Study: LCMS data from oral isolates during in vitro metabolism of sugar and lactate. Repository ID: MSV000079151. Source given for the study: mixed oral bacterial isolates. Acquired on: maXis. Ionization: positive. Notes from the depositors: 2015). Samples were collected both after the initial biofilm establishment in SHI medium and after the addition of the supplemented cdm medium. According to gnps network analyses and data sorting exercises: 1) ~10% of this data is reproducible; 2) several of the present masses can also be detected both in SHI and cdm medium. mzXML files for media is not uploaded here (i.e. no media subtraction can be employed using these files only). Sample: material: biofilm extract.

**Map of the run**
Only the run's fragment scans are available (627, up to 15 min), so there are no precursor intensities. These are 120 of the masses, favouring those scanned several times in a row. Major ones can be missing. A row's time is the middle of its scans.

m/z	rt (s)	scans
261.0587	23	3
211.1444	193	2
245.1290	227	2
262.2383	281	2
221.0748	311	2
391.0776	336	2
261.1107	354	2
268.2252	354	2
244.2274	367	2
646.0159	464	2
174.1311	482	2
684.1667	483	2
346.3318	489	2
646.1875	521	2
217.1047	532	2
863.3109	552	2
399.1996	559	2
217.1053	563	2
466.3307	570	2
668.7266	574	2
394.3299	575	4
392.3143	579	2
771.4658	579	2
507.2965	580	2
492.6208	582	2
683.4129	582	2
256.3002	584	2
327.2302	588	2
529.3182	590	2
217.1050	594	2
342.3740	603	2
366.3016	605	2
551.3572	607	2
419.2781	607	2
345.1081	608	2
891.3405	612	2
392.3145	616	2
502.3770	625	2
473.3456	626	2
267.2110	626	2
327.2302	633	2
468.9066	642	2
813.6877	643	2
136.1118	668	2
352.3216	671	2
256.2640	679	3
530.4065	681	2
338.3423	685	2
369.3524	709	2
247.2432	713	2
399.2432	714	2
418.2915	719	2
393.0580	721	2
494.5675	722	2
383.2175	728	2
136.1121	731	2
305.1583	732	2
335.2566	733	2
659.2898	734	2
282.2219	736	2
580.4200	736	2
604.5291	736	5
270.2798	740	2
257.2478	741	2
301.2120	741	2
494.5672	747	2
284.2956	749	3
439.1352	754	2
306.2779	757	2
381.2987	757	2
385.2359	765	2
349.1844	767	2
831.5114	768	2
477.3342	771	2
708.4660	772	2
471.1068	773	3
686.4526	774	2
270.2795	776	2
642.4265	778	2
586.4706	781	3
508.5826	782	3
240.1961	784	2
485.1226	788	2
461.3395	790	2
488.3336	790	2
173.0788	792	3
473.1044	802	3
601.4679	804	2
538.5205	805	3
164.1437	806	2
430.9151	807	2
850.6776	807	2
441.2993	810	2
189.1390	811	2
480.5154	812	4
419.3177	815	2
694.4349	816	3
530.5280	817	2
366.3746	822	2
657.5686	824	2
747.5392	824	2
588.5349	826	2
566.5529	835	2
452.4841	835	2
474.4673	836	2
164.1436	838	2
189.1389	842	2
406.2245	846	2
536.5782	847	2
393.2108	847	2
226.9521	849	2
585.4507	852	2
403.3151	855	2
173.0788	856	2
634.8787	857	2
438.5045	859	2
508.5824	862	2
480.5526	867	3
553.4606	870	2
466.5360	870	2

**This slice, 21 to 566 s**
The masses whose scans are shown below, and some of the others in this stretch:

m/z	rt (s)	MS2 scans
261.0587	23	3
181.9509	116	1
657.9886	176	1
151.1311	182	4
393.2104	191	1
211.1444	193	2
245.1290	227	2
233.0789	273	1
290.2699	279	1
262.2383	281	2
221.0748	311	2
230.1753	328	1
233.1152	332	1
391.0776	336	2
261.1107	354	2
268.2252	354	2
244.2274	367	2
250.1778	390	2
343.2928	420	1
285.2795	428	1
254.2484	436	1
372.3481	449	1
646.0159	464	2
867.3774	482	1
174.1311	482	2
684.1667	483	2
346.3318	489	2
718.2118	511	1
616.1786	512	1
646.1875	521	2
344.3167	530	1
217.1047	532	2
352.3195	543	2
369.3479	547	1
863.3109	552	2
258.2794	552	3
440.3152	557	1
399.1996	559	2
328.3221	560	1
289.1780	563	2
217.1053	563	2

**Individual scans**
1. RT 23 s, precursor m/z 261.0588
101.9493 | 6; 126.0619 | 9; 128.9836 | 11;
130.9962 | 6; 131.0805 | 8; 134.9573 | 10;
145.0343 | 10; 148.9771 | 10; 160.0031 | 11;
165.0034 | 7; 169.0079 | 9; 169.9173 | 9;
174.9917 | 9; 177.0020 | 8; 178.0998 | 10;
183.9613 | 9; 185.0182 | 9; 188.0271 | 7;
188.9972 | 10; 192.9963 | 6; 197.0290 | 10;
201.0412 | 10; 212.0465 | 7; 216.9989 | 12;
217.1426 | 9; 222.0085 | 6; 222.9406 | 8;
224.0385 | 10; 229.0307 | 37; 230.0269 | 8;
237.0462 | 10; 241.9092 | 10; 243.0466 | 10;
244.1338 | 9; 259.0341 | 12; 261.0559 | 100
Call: Precursor loses H2O to 243.0466, CH4O to 229.0307, C5H8 to 192.9963.

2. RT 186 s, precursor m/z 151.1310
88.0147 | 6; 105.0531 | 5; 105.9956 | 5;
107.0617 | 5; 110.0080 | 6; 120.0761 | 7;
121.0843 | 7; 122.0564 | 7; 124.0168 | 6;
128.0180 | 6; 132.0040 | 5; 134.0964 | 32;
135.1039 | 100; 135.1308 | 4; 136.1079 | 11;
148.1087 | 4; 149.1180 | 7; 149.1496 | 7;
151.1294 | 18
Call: By mass alone: 121.0843 C5H13O3+.

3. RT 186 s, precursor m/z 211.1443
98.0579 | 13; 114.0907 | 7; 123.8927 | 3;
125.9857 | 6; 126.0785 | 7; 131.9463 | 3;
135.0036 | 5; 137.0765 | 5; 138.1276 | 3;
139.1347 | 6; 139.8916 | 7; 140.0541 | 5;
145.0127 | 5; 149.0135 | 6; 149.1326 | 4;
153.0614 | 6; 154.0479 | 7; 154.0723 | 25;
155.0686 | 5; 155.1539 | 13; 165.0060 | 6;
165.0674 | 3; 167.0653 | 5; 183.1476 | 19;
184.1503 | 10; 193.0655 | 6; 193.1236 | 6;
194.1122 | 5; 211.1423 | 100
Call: [M+H]+ of C11H18N2O2; a weak lead is Cyclo(proline-leucine), CC(C)CC1NC(=O)C2CCCN2C1=O or something close to it.

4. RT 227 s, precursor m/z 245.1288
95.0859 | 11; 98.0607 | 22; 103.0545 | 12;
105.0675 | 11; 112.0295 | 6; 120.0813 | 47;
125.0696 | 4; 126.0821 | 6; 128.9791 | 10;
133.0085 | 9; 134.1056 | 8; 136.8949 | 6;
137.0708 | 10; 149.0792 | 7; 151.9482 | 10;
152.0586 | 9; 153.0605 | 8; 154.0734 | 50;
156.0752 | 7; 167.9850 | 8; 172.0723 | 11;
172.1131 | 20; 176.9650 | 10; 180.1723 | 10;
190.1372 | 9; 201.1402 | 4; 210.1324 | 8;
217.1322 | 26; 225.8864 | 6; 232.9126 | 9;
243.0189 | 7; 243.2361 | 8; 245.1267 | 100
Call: Ion C14H17N2O2+, likely [M+H]+ of C14H16N2O2; structure open.
Ranked candidates for C14H16N2O2 [M+H]+: 0.24 cyclo(L-Phe-D-Pro), O=C1NC(Cc2ccccc2)C(=O)N2CCCC12; 0.76 something else
Peaks: 95.0859 C7H11+; 98.0607 C5H8NO+; 103.0545 C8H7+; 105.0675 C3H9N2O2+; 120.0813 C8H10N+; 125.0696 C6H9N2O+; 137.0708 C7H9N2O+; 172.1131 C12H14N+ (loss of C2H3NO2); 201.1402 C13H17N2+ (loss of CO2); 217.1322 C13H17N2O+ (loss of CO); 245.1267 precursor

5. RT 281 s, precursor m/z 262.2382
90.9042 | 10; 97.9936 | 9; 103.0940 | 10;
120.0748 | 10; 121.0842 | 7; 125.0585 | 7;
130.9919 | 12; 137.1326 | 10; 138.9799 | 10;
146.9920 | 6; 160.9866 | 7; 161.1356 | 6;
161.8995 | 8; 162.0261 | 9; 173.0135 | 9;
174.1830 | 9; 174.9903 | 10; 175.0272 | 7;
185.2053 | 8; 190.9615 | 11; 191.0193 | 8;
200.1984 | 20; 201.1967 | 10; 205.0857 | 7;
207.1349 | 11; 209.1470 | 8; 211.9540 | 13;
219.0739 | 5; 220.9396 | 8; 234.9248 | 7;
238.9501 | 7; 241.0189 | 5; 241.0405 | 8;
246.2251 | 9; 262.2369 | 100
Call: By mass alone: 174.1830 C10H24NO+, 121.0842 C5H13O3+.

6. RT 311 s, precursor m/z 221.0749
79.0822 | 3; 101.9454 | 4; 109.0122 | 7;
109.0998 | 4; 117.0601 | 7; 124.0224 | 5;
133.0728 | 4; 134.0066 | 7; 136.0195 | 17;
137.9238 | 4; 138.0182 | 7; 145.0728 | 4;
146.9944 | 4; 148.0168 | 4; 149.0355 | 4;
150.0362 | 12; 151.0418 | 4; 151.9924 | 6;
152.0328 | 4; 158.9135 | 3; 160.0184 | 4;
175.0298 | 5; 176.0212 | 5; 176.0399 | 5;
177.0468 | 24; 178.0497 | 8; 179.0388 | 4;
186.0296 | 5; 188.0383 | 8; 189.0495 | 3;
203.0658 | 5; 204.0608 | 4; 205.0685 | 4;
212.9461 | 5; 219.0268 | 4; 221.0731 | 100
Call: [M+H]+ of C11H12N2OS, probably 2-(4-Morpholinyl)benzothiazole, c1ccc2sc(N3CCOCC3)nc2c1.

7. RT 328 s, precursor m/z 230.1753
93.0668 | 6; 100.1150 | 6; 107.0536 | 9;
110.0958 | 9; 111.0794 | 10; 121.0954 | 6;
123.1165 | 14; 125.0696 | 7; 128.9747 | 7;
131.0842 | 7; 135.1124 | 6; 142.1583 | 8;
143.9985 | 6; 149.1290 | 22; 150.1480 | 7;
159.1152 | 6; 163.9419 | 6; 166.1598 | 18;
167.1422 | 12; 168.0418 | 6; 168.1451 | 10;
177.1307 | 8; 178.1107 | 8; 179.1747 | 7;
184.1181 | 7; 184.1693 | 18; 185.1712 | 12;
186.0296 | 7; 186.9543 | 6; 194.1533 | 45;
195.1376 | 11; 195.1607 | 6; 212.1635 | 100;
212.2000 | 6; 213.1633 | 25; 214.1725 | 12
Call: Composition C12H24NO3+; not identified further.
Peaks: 110.0958 C7H12N+; 111.0794 C7H11O+; 123.1165 C9H15+; 131.0842 C10H11+; 142.1583 C9H20N+ (loss of C3H4O3); 159.1152 C12H15+; 166.1598 C11H20N+ (loss of CH2O2 + H2O); 167.1422 C11H19O+ (loss of CH5NO2); 184.1693 C11H22NO+ (loss of CH2O2); 194.1533 C12H20NO+ (loss of 2 H2O); 195.1376 C12H19O2+ (loss of H2O + NH3); 212.1635 C12H22NO2+ (loss of H2O)

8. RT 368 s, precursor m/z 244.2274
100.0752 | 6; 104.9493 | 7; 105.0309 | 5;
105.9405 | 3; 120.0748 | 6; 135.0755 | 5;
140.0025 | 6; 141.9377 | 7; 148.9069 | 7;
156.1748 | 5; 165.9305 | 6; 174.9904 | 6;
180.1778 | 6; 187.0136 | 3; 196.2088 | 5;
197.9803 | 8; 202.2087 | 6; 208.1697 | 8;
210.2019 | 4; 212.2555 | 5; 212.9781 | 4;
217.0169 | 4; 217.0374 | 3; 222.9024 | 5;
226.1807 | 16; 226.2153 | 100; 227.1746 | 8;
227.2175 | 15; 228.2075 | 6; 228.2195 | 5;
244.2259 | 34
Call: Tentative composition C14H30NO2+.
Peaks: 100.0752 C5H10NO+; 156.1748 C10H22N+ (loss of C4H8O2); 226.2153 C14H28NO+ (loss of H2O); 244.2259 precursor

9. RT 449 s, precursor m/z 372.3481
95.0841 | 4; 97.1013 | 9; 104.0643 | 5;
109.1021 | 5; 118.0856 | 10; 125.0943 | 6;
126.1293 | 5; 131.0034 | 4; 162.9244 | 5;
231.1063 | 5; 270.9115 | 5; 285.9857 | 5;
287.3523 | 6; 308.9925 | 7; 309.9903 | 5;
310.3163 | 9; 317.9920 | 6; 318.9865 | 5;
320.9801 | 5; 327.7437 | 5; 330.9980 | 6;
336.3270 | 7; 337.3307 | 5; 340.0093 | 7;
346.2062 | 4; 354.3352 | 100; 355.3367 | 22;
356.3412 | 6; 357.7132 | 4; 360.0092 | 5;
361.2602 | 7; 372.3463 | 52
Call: Composition C22H46NO3+; not identified further.
Peaks: 95.0841 C7H11+; 97.1013 C7H13+; 109.1021 C8H13+; 118.0856 C5H12NO2+; 125.0943 C8H13O+; 126.1293 C8H16N+; 336.3270 C22H42NO+ (loss of 2 H2O); 354.3352 C22H44NO2+ (loss of H2O); 372.3463 precursor

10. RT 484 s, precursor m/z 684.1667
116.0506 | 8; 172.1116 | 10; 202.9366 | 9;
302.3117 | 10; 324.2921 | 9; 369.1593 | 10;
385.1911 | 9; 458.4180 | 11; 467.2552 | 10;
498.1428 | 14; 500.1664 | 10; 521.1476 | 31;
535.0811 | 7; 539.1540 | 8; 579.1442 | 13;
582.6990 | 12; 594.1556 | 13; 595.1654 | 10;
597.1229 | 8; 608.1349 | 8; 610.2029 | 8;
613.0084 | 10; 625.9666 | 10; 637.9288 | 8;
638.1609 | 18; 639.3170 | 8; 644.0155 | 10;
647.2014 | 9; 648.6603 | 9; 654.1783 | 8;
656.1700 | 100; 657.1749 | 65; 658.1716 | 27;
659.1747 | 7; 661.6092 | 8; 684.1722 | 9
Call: Precursor loses CO to 656.1700, CH2O2 to 638.1609.

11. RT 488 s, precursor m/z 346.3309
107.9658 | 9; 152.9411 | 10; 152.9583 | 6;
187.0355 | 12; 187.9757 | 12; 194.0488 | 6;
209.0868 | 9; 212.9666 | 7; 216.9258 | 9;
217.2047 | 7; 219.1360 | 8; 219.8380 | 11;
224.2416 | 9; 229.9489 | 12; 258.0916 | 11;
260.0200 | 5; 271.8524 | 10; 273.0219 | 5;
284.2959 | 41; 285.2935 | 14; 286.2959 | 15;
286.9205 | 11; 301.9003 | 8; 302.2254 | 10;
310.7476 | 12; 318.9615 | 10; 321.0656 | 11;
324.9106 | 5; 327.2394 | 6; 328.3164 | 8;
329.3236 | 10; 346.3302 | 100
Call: Tentative composition C20H44NO3+. This scan alone may not settle the call.

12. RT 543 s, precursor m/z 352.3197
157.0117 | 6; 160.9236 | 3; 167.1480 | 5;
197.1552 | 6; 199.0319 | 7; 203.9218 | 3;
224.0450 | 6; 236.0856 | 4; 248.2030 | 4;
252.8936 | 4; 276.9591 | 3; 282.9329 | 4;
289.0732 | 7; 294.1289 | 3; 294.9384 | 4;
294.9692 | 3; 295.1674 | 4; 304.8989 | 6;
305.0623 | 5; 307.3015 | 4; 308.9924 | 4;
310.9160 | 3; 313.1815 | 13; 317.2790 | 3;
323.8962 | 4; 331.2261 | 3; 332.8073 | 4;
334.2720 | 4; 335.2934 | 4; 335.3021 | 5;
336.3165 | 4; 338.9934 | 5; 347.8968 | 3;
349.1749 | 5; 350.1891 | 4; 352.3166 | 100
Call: Tentative composition C20H43NNaO2+. This ion alone may not settle the call.

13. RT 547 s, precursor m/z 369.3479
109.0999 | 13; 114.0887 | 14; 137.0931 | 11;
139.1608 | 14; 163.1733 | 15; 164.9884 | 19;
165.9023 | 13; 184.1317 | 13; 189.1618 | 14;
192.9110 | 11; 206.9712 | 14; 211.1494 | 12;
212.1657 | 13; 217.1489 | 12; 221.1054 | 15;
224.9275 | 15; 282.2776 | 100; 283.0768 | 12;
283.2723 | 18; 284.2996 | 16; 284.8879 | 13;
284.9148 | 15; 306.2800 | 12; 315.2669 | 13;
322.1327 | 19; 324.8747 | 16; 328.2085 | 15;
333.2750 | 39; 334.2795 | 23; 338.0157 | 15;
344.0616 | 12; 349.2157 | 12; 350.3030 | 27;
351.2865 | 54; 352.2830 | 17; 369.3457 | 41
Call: Tentative composition C22H45N2O2+. This scan alone may not settle the call. Some main peaks are unassigned, so the spectrum may be mixed.

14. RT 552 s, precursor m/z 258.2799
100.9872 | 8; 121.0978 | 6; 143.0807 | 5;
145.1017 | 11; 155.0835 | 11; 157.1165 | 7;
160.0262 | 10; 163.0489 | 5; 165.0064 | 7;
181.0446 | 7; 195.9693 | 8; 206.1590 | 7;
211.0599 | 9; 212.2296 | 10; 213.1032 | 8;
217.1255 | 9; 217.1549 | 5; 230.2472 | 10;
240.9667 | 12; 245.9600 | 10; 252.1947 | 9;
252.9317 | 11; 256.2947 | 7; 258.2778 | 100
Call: Tentative composition C16H36NO+. This scan alone may not settle the call.

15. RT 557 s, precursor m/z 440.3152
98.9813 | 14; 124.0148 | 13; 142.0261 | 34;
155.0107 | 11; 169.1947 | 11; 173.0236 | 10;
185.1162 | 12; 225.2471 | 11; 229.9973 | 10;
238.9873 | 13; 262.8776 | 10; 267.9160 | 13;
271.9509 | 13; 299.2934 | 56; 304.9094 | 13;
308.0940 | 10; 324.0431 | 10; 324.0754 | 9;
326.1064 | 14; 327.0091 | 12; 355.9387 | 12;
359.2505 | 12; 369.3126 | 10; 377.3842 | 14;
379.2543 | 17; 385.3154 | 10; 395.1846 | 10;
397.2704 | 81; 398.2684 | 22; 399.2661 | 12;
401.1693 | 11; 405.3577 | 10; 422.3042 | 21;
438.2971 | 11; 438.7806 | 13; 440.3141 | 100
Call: Tentative composition C21H47NO6P+.

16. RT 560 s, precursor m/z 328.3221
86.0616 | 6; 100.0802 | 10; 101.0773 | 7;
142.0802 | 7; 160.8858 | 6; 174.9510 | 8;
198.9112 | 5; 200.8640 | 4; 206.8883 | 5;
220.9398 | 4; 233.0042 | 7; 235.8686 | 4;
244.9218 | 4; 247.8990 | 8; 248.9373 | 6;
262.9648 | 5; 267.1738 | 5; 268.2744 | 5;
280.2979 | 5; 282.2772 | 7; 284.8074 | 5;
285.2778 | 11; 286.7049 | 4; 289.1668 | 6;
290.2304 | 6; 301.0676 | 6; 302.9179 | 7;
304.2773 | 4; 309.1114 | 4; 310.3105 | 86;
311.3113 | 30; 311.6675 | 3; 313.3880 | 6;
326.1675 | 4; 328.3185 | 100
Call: Ion C20H42NO2+, likely [M+H]+ of C20H41NO2; structure open.
Ranked candidates for C20H41NO2 [M+H]+: 0.10 N,N-Dimethylsphingosine, CCCCCCCCCCCCCC=CC(O)C(CO)N(C)C; 0.05 6-(tetradecylamino)hexanoic acid, CCCCCCCCCCCCCCNCCCCCC(=O)O; 0.85 something else
Peaks: 86.0616 C4H8NO+; 280.2979 C19H38N+ (loss of CH4O2); 282.2772 C18H36NO+ (loss of C2H6O); 285.2778 C18H37O2+ (loss of C2H5N); 310.3105 C20H40NO+ (loss of H2O); 328.3185 precursor

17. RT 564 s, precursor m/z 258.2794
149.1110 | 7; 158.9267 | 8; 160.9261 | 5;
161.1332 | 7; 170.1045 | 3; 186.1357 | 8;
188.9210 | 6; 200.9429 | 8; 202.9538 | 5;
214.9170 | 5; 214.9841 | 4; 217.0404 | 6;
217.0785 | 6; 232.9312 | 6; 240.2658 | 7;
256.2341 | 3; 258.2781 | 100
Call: Tentative composition C16H36NO+. This scan alone may not settle the call.

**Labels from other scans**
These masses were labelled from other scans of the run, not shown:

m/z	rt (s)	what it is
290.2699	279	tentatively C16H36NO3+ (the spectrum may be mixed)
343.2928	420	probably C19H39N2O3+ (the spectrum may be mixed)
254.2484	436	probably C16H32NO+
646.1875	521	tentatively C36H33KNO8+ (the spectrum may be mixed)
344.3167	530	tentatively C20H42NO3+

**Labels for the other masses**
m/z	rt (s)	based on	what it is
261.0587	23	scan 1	unknown
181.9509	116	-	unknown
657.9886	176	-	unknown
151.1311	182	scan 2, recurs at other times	unknown (perhaps background, or a peak's tail)
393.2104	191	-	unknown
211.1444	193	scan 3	tentatively Cyclo(proline-leucine) or an isomer, C11H18N2O2 [M+H]+
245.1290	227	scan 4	probably C14H16N2O2 [M+H]+
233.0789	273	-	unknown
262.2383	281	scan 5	unknown
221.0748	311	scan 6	likely 2-(4-Morpholinyl)benzothiazole, C11H12N2OS [M+H]+, usually a lab contaminant
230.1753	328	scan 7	C12H24NO3+
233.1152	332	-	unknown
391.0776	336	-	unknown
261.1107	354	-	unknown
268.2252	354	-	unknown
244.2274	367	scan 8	tentatively C14H30NO2+
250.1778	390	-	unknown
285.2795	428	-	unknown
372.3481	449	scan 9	C22H46NO3+
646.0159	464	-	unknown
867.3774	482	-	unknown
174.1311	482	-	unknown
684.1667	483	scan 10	unknown
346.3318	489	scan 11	tentatively C20H44NO3+
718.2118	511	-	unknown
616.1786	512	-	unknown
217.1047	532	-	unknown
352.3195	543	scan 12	tentatively C20H43NNaO2+
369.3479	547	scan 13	tentatively C22H45N2O2+ (the spectrum may be mixed)
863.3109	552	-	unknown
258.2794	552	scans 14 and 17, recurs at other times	tentatively C16H36NO+ (perhaps background, or a peak's tail)
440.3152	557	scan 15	tentatively C21H47NO6P+
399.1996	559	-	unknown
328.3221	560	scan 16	probably C20H41NO2 [M+H]+
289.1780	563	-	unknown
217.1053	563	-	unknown